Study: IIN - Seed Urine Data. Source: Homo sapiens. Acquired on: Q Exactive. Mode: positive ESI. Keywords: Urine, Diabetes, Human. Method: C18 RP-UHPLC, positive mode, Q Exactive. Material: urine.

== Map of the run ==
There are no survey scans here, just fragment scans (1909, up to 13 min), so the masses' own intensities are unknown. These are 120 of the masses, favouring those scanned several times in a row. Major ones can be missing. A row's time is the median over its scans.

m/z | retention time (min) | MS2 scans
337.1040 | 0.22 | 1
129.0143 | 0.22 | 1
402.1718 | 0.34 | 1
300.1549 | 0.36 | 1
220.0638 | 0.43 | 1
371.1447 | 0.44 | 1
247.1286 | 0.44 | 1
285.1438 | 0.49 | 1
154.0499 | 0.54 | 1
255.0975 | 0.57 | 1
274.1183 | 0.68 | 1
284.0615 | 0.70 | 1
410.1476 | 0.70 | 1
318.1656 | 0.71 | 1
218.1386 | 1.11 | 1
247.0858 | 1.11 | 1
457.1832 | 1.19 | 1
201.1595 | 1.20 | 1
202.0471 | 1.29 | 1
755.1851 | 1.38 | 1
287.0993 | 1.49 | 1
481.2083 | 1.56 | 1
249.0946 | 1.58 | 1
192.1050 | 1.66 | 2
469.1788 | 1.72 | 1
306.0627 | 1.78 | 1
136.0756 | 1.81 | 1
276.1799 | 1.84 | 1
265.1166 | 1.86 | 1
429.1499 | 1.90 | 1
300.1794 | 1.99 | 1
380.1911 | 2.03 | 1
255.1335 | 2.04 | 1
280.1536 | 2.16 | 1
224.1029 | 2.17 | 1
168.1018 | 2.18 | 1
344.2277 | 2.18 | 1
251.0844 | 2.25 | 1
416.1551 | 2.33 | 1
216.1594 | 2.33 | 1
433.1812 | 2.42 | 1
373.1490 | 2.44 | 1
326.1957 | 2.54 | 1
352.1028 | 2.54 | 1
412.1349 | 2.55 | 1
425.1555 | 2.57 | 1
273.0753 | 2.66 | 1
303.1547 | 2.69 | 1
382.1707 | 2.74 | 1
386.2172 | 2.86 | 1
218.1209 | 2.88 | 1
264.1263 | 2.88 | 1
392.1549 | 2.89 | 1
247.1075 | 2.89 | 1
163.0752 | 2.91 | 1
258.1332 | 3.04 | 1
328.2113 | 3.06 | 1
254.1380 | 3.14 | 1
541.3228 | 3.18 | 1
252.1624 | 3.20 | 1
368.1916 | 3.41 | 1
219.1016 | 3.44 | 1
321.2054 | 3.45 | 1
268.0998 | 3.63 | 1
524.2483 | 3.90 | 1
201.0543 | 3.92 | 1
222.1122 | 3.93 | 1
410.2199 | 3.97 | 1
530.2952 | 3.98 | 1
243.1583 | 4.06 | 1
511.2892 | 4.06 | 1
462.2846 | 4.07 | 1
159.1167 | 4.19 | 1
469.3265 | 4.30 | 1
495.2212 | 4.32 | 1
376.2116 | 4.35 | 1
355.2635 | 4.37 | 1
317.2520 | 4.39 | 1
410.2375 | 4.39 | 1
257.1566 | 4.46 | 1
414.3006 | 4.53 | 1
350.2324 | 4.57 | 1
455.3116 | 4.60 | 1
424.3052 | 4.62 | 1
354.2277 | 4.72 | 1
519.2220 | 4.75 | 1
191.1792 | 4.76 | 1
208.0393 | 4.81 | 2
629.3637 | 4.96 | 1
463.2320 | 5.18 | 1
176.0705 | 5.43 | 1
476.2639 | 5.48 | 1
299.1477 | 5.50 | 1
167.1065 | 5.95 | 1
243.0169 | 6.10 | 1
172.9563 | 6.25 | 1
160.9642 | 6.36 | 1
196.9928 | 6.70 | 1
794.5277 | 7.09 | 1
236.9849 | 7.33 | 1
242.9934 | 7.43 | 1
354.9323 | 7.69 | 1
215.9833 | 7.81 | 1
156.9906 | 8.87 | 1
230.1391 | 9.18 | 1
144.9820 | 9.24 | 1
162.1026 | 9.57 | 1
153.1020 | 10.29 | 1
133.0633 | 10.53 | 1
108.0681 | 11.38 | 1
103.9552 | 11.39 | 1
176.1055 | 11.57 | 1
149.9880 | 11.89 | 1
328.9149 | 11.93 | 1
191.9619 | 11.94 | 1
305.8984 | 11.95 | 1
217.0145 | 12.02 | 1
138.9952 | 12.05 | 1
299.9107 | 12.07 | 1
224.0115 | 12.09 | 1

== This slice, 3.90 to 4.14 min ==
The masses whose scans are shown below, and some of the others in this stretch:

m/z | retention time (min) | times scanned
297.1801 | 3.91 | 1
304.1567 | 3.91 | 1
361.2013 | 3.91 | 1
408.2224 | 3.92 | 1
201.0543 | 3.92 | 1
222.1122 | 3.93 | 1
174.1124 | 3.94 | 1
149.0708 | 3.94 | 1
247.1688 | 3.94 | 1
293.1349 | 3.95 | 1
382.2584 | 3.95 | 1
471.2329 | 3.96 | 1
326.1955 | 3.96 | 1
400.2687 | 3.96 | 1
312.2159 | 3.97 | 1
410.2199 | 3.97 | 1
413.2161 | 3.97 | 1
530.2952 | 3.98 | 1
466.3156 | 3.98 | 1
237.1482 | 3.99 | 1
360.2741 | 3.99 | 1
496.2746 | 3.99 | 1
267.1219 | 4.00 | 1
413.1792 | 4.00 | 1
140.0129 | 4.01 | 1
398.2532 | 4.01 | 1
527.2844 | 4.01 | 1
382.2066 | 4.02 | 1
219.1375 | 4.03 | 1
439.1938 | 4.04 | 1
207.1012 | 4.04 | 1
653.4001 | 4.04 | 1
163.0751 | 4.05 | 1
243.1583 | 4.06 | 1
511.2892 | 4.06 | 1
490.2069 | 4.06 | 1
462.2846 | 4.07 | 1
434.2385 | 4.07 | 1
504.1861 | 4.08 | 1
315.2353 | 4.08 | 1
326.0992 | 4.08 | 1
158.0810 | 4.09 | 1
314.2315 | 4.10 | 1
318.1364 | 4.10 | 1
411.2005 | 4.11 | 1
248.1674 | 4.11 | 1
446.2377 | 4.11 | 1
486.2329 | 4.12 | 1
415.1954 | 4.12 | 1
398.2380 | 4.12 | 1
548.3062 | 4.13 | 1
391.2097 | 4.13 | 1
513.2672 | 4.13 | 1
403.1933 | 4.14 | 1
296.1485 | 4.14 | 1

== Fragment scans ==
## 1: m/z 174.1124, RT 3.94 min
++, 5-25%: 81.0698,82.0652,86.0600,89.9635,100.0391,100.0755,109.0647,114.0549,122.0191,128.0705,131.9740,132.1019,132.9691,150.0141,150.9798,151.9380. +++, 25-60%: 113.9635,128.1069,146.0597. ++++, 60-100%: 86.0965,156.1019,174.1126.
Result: Likely formula C8H15NO3 ([M+H]+, ion C8H16NO3+). Estimated probability 0.95.
Peak assignments:
- 81.0698 = C6H9+ loss of C2H7NO3
- 82.0652 = C5H8N+ loss of C3H8O3
- 86.0600 = C4H8NO+ loss of C4H8O2
- 86.0965 = C5H12N+ loss of C3H4O3
- 100.0391 = C4H6NO2+ loss of C4H10O
- 100.0755 = C5H10NO+ loss of C3H6O2
- 109.0647 = C7H9O+
- 114.0549 = C5H8NO2+ loss of C3H8O
- 128.0705 = C6H10NO2+ loss of C2H6O
- 128.1069 = C7H14NO+ loss of CH2O2
- 132.1019 = C6H14NO2+ loss of C2H2O
- 156.1019 = C8H14NO2+ loss of H2O
- 174.1126 = C8H16NO3+ precursor
Chance of each structure for C8H15NO3 [M+H]+:
- 12% N-acetyl-l-leucine, CC(=O)NC(CC(C)C)C(=O)O
- 4% N-Acetyl-allo-isoleucine, CCC(C)C(NC(C)=O)C(=O)O
- 4% N-acetyl-d-norleucine, CCCCC(NC(C)=O)C(=O)O
- 80% not listed

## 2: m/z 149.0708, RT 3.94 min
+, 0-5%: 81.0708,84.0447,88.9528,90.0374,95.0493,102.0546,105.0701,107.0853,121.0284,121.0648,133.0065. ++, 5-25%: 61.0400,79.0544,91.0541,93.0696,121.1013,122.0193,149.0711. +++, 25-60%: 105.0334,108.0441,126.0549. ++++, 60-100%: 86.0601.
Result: Ion formula probably C8H9N2O+.

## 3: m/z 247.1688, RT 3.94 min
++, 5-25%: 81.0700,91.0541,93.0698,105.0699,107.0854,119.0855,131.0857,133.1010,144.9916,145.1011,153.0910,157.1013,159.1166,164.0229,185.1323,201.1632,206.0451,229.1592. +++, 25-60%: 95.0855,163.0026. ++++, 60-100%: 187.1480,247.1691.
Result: The ion is C16H23O2+. Estimated probability 1.00.
Peak assignments:
- 81.0700 = C6H9+
- 91.0541 = C7H7+
- 93.0698 = C7H9+
- 95.0855 = C7H11+
- 105.0699 = C8H9+
- 107.0854 = C8H11+
- 119.0855 = C9H11+
- 131.0857 = C10H11+
- 133.1010 = C10H13+
- 145.1011 = C11H13+
- 153.0910 = C9H13O2+ loss of C7H10
- 157.1013 = C12H13+ loss of C4H10O2
- 159.1166 = C12H15+ loss of C4H8O2
- 185.1323 = C14H17+ loss of C2H6O2
- 187.1480 = C14H19+ loss of C2H4O2
- 201.1632 = C15H21+ loss of CH2O2
- 229.1592 = C16H21O+ loss of H2O
- 247.1691 = C16H23O2+ precursor

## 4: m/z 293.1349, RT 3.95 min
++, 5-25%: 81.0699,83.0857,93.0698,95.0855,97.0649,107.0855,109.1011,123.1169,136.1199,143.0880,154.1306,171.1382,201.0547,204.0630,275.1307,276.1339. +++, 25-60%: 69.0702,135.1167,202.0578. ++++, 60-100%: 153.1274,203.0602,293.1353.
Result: Ion formula probably C14H22NaO5+. This ion alone may not settle the call. Estimated probability 0.87.
Peak assignments:
- 69.0702 = C5H9+
- 81.0699 = C6H9+
- 83.0857 = C6H11+
- 93.0698 = C7H9+
- 95.0855 = C7H11+
- 97.0649 = C6H9O+
- 107.0855 = C8H11+
- 109.1011 = C8H13+
- 123.1169 = C9H15+
- 135.1167 = C10H15+
- 153.1274 = C10H17O+
- 171.1382 = C10H19O2+
- 293.1353 = C14H22NaO5+ precursor

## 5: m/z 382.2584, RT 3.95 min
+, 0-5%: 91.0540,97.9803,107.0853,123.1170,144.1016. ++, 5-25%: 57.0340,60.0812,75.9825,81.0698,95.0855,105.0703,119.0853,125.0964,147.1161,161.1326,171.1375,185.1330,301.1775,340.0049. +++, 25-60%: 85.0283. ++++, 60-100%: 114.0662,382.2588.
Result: Fragments are those of a acylcarnitine. Mass fits CAR 14:3;O, C21H35NO5, as [M+H]+. The places of the oxygens and of any double bond are not determined.
Peak assignments:
- 57.0340 = C3H5O+
- 60.0812 = C3H10N+
- 81.0698 = C6H9+
- 85.0283 = C4H5O2+
- 91.0540 = C7H7+
- 95.0855 = C7H11+
- 105.0703 = C8H9+
- 107.0853 = C8H11+
- 119.0853 = C9H11+
- 123.1170 = C9H15+
- 125.0964 = C8H13O+
- 144.1016 = C7H14NO2+
- 147.1161 = C11H15+
- 161.1326 = C12H17+
- 171.1375 = C10H19O2+
- 185.1330 = C14H17+
- 382.2588 = C21H36NO5+ precursor

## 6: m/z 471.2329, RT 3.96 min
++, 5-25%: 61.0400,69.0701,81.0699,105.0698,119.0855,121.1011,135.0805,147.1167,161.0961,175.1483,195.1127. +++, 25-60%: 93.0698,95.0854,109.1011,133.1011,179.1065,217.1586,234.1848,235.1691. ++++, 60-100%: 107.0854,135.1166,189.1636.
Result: Ranked ion formulas (unconfirmed): C22H35N2O9+ 0.63. If C22H35N2O9+: assigned ions: 235.1691 C15H23O2+, 234.1848 C15H24NO+, 217.1586 C15H21O+, 195.1127 C10H15N2O2+, 189.1636 C14H21+, 179.1065 C11H15O2+, 175.1483 C13H19+, 161.0961 C11H13O+, 147.1167 C11H15+, 135.1166 C10H15+, 135.0805 C9H11O+, 133.1011 C10H13+, 121.1011 C9H13+, 119.0855 C9H11+, 109.1011 C8H13+, 107.0854 C8H11+, 105.0698 C8H9+, 95.0854 C7H11+, 93.0698 C7H9+, 81.0699 C6H9+, 69.0701 C5H9+.

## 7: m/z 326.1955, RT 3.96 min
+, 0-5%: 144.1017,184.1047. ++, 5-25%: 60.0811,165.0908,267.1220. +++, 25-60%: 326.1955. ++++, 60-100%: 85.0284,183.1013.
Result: CAR 10:3;O, C17H27NO5, [M+H]+; acylcarnitine by its class-specific fragments.
Peak assignments:
- 60.0811 = C3H10N+
- 85.0284 = C4H5O2+
- 165.0908 = C10H13O2+
- 183.1013 = C10H15O3+
- 267.1220 = C14H19O5+ loss of C3H9N
- 326.1955 = C17H28NO5+ precursor

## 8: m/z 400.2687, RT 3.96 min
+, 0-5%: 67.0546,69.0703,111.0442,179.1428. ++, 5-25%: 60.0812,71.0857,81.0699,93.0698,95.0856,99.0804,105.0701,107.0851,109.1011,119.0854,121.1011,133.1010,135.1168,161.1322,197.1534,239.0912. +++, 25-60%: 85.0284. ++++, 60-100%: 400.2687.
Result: Lipid: CAR 14:2;O2 (C21H37NO6, [M+H]+).
Peak assignments:
- 60.0812 = C3H10N+
- 67.0546 = C5H7+
- 69.0703 = C5H9+
- 71.0857 = C5H11+
- 81.0699 = C6H9+
- 85.0284 = C4H5O2+
- 93.0698 = C7H9+
- 95.0856 = C7H11+
- 99.0804 = C6H11O+
- 105.0701 = C8H9+
- 107.0851 = C8H11+
- 109.1011 = C8H13+
- 111.0442 = C6H7O2+
- 119.0854 = C9H11+
- 121.1011 = C9H13+
- 133.1010 = C10H13+
- 135.1168 = C10H15+
- 161.1322 = C12H17+
- 179.1428 = C12H19O+
- 197.1534 = C12H21O2+
- 400.2687 = C21H38NO6+ precursor

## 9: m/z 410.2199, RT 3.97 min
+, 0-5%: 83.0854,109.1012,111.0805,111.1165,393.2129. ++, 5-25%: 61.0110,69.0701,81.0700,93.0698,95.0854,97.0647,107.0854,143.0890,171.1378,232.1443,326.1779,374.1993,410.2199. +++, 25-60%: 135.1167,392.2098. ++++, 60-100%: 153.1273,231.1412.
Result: Likely formula C18H35NO7S ([M+H]+, ion C18H36NO7S+). Estimated probability 0.77.
Peak assignments:
- 61.0110 = C2H5S+
- 69.0701 = C5H9+
- 81.0700 = C6H9+
- 93.0698 = C7H9+
- 95.0854 = C7H11+
- 97.0647 = C6H9O+
- 107.0854 = C8H11+
- 109.1012 = C8H13+
- 135.1167 = C10H15+
- 143.0890 = C8H15S+
- 153.1273 = C10H17O+
- 171.1378 = C10H19O2+
- 231.1412 = C12H23O2S+
- 326.1779 = C17H28NO3S+
- 374.1993 = C18H32NO5S+ loss of 2 H2O
- 392.2098 = C18H34NO6S+ loss of H2O
- 410.2199 = C18H36NO7S+ precursor

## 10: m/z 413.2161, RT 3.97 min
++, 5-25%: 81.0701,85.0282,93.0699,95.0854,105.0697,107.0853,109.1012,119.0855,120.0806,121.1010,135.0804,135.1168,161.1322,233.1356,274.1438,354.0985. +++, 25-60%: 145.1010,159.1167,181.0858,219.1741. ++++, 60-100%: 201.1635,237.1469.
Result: Small ions: 161.1322 C12H17+, 159.1167 C12H15+, 145.1010 C11H13+, 135.1168 C10H15+, 135.0804 C9H11O+, 121.1010 C9H13+, 120.0806 C8H10N+, 119.0855 C9H11+, 109.1012 C8H13+, 107.0853 C8H11+, 105.0697 C8H9+, 95.0854 C7H11+, 93.0699 C7H9+, 85.0282 C4H5O2+, 81.0701 C6H9+.

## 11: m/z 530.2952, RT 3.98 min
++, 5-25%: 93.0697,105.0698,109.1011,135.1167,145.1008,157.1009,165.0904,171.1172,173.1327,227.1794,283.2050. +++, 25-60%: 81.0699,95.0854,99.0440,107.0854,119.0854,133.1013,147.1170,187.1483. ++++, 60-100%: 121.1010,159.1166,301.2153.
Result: Ion formula probably C26H44NO10+. Estimated probability 0.59.
Peak assignments:
- 81.0699 = C6H9+
- 93.0697 = C7H9+
- 95.0854 = C7H11+
- 99.0440 = C5H7O2+
- 105.0698 = C8H9+
- 107.0854 = C8H11+
- 109.1011 = C8H13+
- 119.0854 = C9H11+
- 121.1010 = C9H13+
- 133.1013 = C10H13+
- 135.1167 = C10H15+
- 145.1008 = C11H13+
- 147.1170 = C11H15+
- 157.1009 = C12H13+
- 159.1166 = C12H15+
- 165.0904 = C10H13O2+
- 171.1172 = C13H15+
- 173.1327 = C13H17+
- 187.1483 = C14H19+
- 227.1794 = C17H23+
- 283.2050 = C20H27O+
- 301.2153 = C20H29O2+

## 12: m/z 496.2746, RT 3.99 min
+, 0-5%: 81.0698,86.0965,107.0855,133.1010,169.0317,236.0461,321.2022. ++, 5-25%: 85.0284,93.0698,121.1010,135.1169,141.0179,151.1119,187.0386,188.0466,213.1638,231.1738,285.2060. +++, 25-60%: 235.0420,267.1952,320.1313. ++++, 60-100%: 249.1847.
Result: Small ions: 151.1119 C10H15O+, 135.1169 C10H15+, 121.1010 C9H13+, 93.0698 C7H9+, 85.0284 C4H5O2+.

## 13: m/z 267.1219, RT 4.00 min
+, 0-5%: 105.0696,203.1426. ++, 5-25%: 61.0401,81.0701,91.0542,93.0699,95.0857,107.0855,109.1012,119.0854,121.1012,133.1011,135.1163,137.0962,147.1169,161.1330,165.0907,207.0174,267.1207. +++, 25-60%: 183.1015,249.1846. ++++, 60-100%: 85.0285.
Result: Ranked ion formulas (unconfirmed): C14H19O5+ 0.58. If C14H19O5+: fragments: 183.1015 C10H15O3+, 165.0907 C10H13O2+, 161.1330 C12H17+, 147.1169 C11H15+, 137.0962 C9H13O+, 135.1163 C10H15+, 133.1011 C10H13+, 121.1012 C9H13+, 119.0854 C9H11+, 109.1012 C8H13+, 107.0855 C8H11+, 105.0696 C8H9+, 95.0857 C7H11+, 93.0699 C7H9+, 91.0542 C7H7+, 85.0285 C4H5O2+, 81.0701 C6H9+.

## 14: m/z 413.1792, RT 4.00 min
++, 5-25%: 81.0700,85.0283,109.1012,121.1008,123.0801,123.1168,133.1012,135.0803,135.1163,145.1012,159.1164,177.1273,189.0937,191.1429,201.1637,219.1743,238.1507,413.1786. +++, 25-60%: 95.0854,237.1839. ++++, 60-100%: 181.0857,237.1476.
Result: Ion formula probably C18H30NaO9+. This ion alone may not settle the call. Estimated probability 0.61.
Peak assignments:
- 81.0700 = C6H9+
- 85.0283 = C4H5O2+
- 95.0854 = C7H11+
- 109.1012 = C8H13+
- 121.1008 = C9H13+
- 123.0801 = C8H11O+
- 123.1168 = C9H15+
- 133.1012 = C10H13+
- 135.0803 = C9H11O+
- 135.1163 = C10H15+
- 145.1012 = C11H13+
- 159.1164 = C12H15+
- 177.1273 = C12H17O+
- 181.0857 = C10H13O3+
- 191.1429 = C13H19O+
- 201.1637 = C15H21+
- 219.1743 = C15H23O+
- 237.1476 = C14H21O3+
- 237.1839 = C15H25O2+
- 413.1786 = C18H30NaO9+ precursor

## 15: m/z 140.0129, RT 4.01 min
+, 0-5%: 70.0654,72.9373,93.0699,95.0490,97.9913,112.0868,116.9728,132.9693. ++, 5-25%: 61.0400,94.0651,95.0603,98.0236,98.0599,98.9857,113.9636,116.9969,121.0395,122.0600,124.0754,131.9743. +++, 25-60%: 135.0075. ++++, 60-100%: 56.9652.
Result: Not annotated.

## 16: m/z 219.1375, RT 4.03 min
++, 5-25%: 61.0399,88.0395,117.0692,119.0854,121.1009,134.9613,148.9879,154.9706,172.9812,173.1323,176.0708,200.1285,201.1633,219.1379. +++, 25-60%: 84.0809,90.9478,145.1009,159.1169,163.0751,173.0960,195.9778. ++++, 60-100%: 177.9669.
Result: Losses from the precursor: CH2O2 to 173.1323, C2H6O to 173.0960, C4H8 to 163.0751, C2H4O2 to 159.1169. Small ions: 173.1323 C13H17+, 159.1169 C12H15+, 145.1009 C11H13+, 121.1009 C9H13+, 119.0854 C9H11+, 117.0692 C9H9+, 84.0809 C5H10N+.

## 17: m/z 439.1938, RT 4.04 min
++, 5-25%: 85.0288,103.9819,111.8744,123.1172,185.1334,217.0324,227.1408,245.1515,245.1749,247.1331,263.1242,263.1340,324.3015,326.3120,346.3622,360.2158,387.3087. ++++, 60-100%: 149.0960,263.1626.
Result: Likely formula C20H32O9 ([M+Na]+, ion C20H32NaO9+). A better scan would help confirm this. Estimated probability 0.89.
Peak assignments:
- 85.0288 = C4H5O2+
- 123.1172 = C9H15+
- 149.0960 = C10H13O+
- 217.0324 = C6H10NaO7+
- 227.1408 = C14H20NaO+
- 245.1515 = C14H22NaO2+
- 245.1749 = C13H25O4+
- 247.1331 = C15H19O3+
- 263.1242 = C13H20NaO4+
- 263.1626 = C14H24NaO3+

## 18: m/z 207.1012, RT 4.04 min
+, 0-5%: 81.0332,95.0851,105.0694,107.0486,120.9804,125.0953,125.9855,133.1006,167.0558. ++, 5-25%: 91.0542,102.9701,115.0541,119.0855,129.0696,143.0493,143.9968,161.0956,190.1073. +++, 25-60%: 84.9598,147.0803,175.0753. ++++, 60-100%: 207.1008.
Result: The ion is C12H15O3+. A better scan would help confirm this. Estimated probability 0.97.
Peak assignments:
- 81.0332 = C5H5O+
- 91.0542 = C7H7+
- 95.0851 = C7H11+
- 105.0694 = C8H9+
- 107.0486 = C7H7O+
- 115.0541 = C9H7+ loss of C3H8O3
- 119.0855 = C9H11+ loss of C3H4O3
- 125.0953 = C8H13O+ loss of C4H2O2
- 129.0696 = C10H9+ loss of C2H6O3
- 133.1006 = C10H13+ loss of C2H2O3
- 143.0493 = C10H7O+
- 147.0803 = C10H11O+ loss of C2H4O2
- 161.0956 = C11H13O+ loss of CH2O2
- 175.0753 = C11H11O2+ loss of CH4O
- 207.1008 = C12H15O3+ precursor

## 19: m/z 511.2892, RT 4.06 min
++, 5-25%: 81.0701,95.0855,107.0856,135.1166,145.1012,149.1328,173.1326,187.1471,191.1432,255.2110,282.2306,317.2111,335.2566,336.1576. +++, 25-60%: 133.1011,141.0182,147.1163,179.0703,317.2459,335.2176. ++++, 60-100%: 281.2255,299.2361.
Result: Likely formula C27H42O9 ([M+H]+, ion C27H43O9+). Estimated probability 0.94. Likely class: Steroids and steroid derivatives.
Peak assignments:
- 81.0701 = C6H9+
- 95.0855 = C7H11+
- 107.0856 = C8H11+
- 133.1011 = C10H13+
- 135.1166 = C10H15+
- 141.0182 = C6H5O4+
- 145.1012 = C11H13+
- 147.1163 = C11H15+
- 149.1328 = C11H17+
- 173.1326 = C13H17+
- 179.0703 = C10H11O3+
- 187.1471 = C14H19+
- 191.1432 = C13H19O+
- 255.2110 = C19H27+
- 281.2255 = C21H29+
- 299.2361 = C21H31O+
- 317.2111 = C20H29O3+
- 317.2459 = C21H33O2+
- 335.2566 = C21H35O3+
- 336.1576 = C18H24O6+•

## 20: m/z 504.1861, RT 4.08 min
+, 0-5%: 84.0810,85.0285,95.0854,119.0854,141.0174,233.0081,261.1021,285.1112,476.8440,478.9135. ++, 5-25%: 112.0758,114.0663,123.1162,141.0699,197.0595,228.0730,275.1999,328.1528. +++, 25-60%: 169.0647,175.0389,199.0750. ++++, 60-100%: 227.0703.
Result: Small ions: 141.0699 C11H9+, 123.1162 C9H15+, 114.0663 C4H8N3O+, 112.0758 C6H10NO+.

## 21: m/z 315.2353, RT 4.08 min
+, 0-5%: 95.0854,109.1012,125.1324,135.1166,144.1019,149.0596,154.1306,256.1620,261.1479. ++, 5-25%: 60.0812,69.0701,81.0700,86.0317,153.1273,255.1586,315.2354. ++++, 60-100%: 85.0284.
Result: Small ions: 153.1273 C10H17O+, 85.0284 C4H5O2+, 81.0700 C6H9+, 69.0701 C5H9+, 60.0812 C3H10N+.

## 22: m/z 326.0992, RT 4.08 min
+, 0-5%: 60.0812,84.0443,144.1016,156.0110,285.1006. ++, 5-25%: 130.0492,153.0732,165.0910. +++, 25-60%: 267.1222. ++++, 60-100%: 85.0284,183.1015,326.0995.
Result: Ranked ion formulas (unconfirmed): C11H21NO8P+ 0.65; C16H17NNaO5+ 0.29. If right, neutral C11H20NO8P, [M+H]+. If C11H21NO8P+: peaks explained: 183.1015 C10H15O3+, 165.0910 C10H13O2+, 144.1016 C7H14NO2+, 130.0492 C5H8NO3+, 85.0284 C4H5O2+.

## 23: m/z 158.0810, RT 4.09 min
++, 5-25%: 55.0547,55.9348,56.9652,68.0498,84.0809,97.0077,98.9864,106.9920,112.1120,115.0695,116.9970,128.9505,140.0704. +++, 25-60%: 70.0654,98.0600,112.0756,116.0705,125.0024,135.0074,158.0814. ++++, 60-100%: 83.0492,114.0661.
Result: Likely formula C7H11NO3 ([M+H]+, ion C7H12NO3+).

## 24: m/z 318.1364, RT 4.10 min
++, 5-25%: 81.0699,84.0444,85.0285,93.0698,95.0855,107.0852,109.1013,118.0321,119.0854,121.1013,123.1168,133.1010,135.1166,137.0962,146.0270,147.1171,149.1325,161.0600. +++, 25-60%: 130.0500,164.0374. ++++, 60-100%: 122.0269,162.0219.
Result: Ion formula probably C14H24NO5S+. Estimated probability 0.53.
Peak assignments:
- 81.0699 = C6H9+
- 84.0444 = C4H6NO+
- 85.0285 = C4H5O2+
- 93.0698 = C7H9+
- 95.0855 = C7H11+
- 107.0852 = C8H11+
- 109.1013 = C8H13+
- 118.0321 = C4H8NOS+
- 119.0854 = C9H11+
- 121.1013 = C9H13+
- 122.0269 = C3H8NO2S+
- 123.1168 = C9H15+
- 130.0500 = C5H8NO3+
- 133.1010 = C10H13+
- 135.1166 = C10H15+
- 137.0962 = C9H13O+
- 146.0270 = C5H8NO2S+
- 147.1171 = C11H15+
- 149.1325 = C11H17+
- 161.0600 = C10H9O2+
- 162.0219 = C5H8NO3S+
- 164.0374 = C5H10NO3S+

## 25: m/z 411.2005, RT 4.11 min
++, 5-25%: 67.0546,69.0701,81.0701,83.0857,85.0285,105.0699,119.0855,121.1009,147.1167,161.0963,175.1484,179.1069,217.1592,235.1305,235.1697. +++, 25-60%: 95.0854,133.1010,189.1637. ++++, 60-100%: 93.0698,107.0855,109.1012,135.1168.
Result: Ion formula probably C21H31O8+. Estimated probability 0.81.
Peak assignments:
- 67.0546 = C5H7+
- 69.0701 = C5H9+
- 81.0701 = C6H9+
- 83.0857 = C6H11+
- 85.0285 = C4H5O2+
- 93.0698 = C7H9+
- 95.0854 = C7H11+
- 105.0699 = C8H9+
- 107.0855 = C8H11+
- 109.1012 = C8H13+
- 119.0855 = C9H11+
- 121.1009 = C9H13+
- 133.1010 = C10H13+
- 135.1168 = C10H15+
- 147.1167 = C11H15+
- 161.0963 = C11H13O+
- 175.1484 = C13H19+
- 179.1069 = C11H15O2+
- 189.1637 = C14H21+
- 217.1592 = C15H21O+
- 235.1697 = C15H23O2+

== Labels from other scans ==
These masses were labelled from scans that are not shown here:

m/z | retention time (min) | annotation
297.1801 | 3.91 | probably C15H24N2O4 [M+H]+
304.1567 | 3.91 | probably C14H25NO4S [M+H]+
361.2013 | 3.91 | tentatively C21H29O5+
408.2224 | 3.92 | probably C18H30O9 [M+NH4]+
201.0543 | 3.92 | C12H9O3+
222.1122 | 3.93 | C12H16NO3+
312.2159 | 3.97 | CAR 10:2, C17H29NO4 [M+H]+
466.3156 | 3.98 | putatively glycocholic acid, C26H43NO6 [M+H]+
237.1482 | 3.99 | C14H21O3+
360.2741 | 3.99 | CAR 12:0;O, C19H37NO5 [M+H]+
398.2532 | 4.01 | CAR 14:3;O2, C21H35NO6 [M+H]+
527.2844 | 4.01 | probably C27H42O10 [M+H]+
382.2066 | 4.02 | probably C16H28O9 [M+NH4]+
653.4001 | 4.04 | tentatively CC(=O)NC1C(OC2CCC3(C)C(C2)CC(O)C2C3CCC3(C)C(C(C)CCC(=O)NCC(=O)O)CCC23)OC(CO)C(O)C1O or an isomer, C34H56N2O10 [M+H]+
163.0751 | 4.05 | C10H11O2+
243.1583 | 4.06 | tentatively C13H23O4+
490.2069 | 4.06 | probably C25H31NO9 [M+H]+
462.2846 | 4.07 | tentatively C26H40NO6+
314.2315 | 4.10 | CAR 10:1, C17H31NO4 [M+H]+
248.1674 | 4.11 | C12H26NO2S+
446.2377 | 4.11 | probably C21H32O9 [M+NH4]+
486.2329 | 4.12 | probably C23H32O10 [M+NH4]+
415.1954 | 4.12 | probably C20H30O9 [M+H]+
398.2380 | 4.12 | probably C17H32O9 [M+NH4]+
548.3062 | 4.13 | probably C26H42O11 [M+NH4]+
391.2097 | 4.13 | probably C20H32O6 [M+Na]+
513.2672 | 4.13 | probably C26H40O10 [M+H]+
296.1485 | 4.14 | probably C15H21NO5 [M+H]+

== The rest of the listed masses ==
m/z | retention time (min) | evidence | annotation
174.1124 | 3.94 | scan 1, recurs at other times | probably C8H15NO3 [M+H]+ (perhaps background, or a peak's tail)
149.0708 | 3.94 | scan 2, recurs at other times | tentatively C8H9N2O+ (perhaps background, or a peak's tail)
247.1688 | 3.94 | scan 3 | C16H23O2+
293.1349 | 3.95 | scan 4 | tentatively C14H22NaO5+
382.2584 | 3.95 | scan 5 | CAR 14:3;O, C21H35NO5 [M+H]+
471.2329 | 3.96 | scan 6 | no label
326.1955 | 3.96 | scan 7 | CAR 10:3;O, C17H27NO5 [M+H]+
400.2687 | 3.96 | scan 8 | CAR 14:2;O2, C21H37NO6 [M+H]+
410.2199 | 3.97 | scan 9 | probably C18H35NO7S [M+H]+
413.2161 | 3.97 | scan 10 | no label
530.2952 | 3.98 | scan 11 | tentatively C26H44NO10+
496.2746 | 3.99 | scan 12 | no label
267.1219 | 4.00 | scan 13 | no label
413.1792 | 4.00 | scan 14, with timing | probably [M+Na]+ of the molecule that gives 408.2224 (C18H30O9)
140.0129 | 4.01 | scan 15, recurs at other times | no label (perhaps background, or a peak's tail)
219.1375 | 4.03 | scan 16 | no label
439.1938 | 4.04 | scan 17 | probably C20H32O9 [M+Na]+
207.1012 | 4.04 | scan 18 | probably C12H15O3+
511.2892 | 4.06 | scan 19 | probably C27H42O9 [M+H]+
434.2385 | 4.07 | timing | probably [M+NH4]+ of the molecule that gives 439.1938 (C20H32O9)
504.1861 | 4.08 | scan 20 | no label
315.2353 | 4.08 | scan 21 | no label
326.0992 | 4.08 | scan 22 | no label
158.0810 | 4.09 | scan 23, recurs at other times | probably C7H11NO3 [M+H]+ (perhaps background, or a peak's tail)
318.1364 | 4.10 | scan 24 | tentatively C14H24NO5S+
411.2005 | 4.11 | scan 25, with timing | probably [M+H-H2O]+ of the molecule that gives 446.2377 (C21H32O9)
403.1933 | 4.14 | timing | probably [M+Na]+ of the molecule that gives 398.2380 (C17H32O9)

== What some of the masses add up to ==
- At 3.92 min, 2 masses probably come from one molecule, C18H30O9: 408.2224 [M+NH4]+ and 413.1792 [M+Na]+.
- At 4.04 min, 2 masses probably come from one molecule, C20H32O9: 439.1938 [M+Na]+ and 434.2385 [M+NH4]+.
- At 4.11 min, 2 masses probably come from one molecule, C21H32O9: 446.2377 [M+NH4]+ and 411.2005 [M+H-H2O]+.
- At 4.12 min, 2 masses probably come from one molecule, C17H32O9: 398.2380 [M+NH4]+ and 403.1933 [M+Na]+.